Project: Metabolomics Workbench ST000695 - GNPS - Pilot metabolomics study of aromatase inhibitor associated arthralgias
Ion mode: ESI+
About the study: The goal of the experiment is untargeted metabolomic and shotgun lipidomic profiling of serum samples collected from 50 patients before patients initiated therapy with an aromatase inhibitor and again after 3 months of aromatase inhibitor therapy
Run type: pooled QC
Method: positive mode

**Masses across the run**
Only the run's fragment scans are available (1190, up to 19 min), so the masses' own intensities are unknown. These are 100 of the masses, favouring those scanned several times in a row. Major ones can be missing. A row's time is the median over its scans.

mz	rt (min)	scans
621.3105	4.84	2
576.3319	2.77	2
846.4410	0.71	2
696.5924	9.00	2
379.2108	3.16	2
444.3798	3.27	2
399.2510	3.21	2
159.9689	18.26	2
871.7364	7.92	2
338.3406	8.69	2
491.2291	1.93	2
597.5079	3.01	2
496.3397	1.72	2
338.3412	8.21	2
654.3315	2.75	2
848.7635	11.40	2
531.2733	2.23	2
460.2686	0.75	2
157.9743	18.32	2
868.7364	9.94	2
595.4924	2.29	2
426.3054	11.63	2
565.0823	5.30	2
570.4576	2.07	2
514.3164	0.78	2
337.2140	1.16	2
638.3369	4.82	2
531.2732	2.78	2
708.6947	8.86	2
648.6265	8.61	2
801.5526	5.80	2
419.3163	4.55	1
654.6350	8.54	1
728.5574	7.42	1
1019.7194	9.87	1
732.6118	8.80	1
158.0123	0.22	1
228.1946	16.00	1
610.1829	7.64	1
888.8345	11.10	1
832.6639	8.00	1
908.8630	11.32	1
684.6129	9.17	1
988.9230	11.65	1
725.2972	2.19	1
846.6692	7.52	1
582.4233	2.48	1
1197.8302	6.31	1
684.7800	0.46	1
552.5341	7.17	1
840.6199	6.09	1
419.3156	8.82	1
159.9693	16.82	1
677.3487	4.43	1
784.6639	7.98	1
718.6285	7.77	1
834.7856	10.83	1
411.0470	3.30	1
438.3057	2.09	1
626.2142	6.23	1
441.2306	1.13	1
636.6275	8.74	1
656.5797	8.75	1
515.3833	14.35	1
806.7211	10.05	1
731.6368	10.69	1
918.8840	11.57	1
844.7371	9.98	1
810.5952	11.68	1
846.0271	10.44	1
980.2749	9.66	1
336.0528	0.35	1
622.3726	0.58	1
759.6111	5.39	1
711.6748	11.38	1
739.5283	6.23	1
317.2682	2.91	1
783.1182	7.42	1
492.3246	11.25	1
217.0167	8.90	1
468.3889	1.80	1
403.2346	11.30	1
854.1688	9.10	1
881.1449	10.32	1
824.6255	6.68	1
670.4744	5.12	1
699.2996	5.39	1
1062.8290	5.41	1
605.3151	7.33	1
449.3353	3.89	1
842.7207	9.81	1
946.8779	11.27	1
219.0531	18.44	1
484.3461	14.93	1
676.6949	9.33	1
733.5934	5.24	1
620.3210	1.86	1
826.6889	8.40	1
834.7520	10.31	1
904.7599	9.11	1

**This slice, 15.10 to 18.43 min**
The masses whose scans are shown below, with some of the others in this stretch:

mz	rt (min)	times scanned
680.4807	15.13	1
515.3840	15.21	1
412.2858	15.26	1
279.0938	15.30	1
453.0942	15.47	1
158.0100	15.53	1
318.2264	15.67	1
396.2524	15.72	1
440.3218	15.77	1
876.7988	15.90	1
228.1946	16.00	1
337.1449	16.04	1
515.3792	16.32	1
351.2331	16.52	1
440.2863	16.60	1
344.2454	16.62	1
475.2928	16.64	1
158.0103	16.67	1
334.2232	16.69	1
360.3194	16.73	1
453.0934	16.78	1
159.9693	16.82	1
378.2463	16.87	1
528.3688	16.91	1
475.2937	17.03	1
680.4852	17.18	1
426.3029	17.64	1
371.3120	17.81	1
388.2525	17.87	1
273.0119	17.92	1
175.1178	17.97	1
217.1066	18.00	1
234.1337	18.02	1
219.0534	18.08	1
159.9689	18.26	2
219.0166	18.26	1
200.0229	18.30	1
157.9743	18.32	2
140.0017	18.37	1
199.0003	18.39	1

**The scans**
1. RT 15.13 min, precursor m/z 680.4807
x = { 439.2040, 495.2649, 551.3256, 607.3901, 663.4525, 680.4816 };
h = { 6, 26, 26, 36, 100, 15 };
[M+NH4]+ of C42H63O4P; probably Tris(2,4-di-tert-butylphenyl)phosphate, CC(C)(C)c1ccc(OP(=O)(Oc2ccc(C(C)(C)C)cc2C(C)(C)C)Oc2ccc(C(C)(C)C)cc2C(C)(C)C)c(C(C)(C)C)c1 or a near isomer.
Fragment ions: 680.4816: C42H67NO4P+ (precursor); 663.4525: C42H64O4P+ loss of NH3; 607.3901: C38H56O4P+ loss of C4H11N; 551.3256: C34H48O4P+; 495.2649: C30H40O4P+; 439.2040: C26H32O4P+
Ranked candidates for C42H63O4P [M+NH4]+: Tris(2,4-di-tert-butylphenyl)phosphate, CC(C)(C)c1ccc(OP(=O)(Oc2ccc(C(C)(C)C)cc2C(C)(C)C)Oc2ccc(C(C)(C)C)cc2C(C)(C)C)c(C(C)(C)C)c1 (0.41); tris(3,5-ditert-butylphenyl) phosphate, CC(C)(C)c1cc(OP(=O)(Oc2cc(C(C)(C)C)cc(C(C)(C)C)c2)Oc2cc(C(C)(C)C)cc(C(C)(C)C)c2)cc(C(C)(C)C)c1 (0.04); other (0.55)

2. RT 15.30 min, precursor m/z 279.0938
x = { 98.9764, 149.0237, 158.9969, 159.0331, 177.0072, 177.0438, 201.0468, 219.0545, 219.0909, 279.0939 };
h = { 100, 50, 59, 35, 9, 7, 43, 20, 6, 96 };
Ion formula C18H16OP+; adduct and structure open. Some main peaks are unassigned, so the spectrum may be mixed.

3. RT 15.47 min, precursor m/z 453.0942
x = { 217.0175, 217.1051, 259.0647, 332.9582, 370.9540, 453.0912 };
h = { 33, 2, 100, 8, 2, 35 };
Formula candidates: C19H21N2O9S+ 0.13.

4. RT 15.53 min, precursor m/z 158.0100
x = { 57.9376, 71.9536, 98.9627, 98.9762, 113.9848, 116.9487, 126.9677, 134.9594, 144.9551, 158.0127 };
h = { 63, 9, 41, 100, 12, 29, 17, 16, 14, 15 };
Reads as inorganic or metal-containing ion.

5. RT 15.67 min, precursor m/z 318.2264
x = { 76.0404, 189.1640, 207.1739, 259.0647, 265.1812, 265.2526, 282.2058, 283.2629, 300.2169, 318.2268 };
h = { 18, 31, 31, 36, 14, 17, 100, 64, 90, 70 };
Precursor loses H2O to 300.2169, 2 H2O to 282.2058.

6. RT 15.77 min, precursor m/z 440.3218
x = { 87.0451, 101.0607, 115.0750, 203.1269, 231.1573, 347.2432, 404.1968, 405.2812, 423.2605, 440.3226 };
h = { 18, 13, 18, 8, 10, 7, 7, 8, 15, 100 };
By mass alone: 101.0607 C5H9O2+, 87.0451 C4H7O2+.

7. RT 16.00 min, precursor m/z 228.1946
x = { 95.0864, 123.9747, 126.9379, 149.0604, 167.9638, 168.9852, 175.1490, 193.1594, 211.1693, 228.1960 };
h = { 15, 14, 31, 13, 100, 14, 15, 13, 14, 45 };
Ion formula C13H26NO2+; adduct and structure open. Some main peaks are unassigned, so the spectrum may be mixed.

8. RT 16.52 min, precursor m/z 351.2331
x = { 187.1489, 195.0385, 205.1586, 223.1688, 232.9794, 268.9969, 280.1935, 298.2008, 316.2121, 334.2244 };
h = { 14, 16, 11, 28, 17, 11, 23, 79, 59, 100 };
Unknown.

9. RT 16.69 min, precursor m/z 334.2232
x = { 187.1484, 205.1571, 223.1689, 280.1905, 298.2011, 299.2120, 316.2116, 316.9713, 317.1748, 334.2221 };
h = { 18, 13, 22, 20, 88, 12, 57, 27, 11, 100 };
No annotation.

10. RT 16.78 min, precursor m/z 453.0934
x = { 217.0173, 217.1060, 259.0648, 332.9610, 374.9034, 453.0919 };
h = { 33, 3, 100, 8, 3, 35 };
Formula candidates: C14H23N4O9P2+ 0.15.

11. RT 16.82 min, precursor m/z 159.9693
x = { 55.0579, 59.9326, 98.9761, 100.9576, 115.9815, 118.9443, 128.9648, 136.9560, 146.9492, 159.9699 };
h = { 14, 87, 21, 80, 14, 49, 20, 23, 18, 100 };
Reads as inorganic or metal-containing ion.

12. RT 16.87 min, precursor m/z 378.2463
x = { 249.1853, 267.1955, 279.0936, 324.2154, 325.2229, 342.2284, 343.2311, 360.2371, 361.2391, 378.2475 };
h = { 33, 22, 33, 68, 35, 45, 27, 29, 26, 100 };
Likely formula C18H35NO7 ([M+H]+, ion C18H36NO7+).

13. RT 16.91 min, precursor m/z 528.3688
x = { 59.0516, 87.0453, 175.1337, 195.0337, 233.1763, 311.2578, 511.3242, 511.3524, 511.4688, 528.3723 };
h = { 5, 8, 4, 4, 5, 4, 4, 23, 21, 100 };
No annotation.

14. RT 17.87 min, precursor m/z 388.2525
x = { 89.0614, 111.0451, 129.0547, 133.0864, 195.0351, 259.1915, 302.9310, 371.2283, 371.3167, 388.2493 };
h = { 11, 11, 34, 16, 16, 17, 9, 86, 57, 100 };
Precursor loses NH3 to 371.2283. By mass alone: 133.0864 C6H13O3+. Commonly read as 133.0864 (polyethylene glycol unit), though other structures fit.

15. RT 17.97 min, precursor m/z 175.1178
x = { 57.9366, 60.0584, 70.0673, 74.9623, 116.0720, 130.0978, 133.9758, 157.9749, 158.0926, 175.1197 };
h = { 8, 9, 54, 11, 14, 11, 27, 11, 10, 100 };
Tentative composition C6H15N4O2+. This scan alone may not settle the call.

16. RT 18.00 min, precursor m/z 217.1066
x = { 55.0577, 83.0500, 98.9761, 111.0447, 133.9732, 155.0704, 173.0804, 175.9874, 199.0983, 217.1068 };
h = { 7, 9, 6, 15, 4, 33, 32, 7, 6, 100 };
Tentatively Lactone G (AA-DEG), O=C1CCCCC(=O)OCCOCCO1 or a related isomer (C10H16O5, [M+H]+).
Fragment ions: 217.1068: C10H17O5+ (precursor); 173.0804: C8H13O4+ loss of C2H4O; 155.0704: C8H11O3+ loss of C2H6O2; 111.0447: C6H7O2+; 83.0500: C5H7O+
Ranked candidates: Lactone G (AA-DEG), O=C1CCCCC(=O)OCCOCCO1 as [M+H]+ (0.29); bis(2-hydroxyethyl) hexanedioate, O=C(CCCCC(=O)OCCO)OCCO as [M+H-H2O]+ (0.21); other (0.50)

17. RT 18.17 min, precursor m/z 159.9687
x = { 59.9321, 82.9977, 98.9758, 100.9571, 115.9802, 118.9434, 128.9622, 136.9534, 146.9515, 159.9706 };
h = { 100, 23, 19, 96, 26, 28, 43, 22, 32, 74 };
Reads as inorganic or metal-containing ion.

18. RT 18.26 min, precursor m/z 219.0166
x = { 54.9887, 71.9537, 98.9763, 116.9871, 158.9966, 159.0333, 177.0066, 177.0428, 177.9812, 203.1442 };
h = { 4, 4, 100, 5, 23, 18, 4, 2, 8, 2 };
Reads as metal adduct ion.

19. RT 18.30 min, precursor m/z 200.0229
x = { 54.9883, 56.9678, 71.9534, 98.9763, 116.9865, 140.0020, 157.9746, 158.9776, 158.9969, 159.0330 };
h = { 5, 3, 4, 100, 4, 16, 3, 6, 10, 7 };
Probably not a sample metabolite as such: calcium adduct ion, CaC6H10NO4+.

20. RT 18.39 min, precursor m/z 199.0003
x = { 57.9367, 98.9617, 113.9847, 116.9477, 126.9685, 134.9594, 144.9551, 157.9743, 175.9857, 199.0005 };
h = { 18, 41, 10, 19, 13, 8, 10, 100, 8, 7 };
Reads as inorganic or metal-containing ion.

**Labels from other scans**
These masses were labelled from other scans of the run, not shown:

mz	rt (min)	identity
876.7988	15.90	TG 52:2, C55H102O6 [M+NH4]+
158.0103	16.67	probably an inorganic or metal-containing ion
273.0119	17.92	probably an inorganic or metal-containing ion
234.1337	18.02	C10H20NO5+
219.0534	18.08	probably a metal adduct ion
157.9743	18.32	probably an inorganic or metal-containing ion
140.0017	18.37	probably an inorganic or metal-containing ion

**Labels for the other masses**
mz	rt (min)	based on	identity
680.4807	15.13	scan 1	likely Tris(2,4-di-tert-butylphenyl)phosphate or an isomer, C42H63O4P [M+NH4]+, usually a lab contaminant
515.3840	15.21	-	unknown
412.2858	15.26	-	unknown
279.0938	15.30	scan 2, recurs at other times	probably C18H16OP+ (the spectrum may be mixed) (perhaps background, or a peak's tail)
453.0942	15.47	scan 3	unknown
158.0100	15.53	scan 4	probably an inorganic or metal-containing ion
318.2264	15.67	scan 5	unknown
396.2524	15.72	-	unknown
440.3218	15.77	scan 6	unknown
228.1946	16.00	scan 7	probably C13H26NO2+ (the spectrum may be mixed)
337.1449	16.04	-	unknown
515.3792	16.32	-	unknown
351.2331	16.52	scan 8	unknown
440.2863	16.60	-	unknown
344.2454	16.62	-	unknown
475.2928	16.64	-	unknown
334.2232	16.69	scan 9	unknown
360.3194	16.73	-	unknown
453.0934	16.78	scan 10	unknown
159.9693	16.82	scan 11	probably an inorganic or metal-containing ion
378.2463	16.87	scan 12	probably C18H35NO7 [M+H]+
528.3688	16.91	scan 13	unknown
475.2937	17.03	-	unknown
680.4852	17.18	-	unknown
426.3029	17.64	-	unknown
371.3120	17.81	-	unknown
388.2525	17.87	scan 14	unknown
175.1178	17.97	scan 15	tentatively C6H15N4O2+
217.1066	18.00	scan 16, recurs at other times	tentatively Lactone G (AA-DEG) or an isomer, C10H16O5 [M+H]+, usually a lab contaminant (perhaps background, or a peak's tail)
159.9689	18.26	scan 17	probably an inorganic or metal-containing ion
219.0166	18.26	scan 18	probably a metal adduct ion
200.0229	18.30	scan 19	probably a calcium adduct ion
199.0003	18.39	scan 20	probably an inorganic or metal-containing ion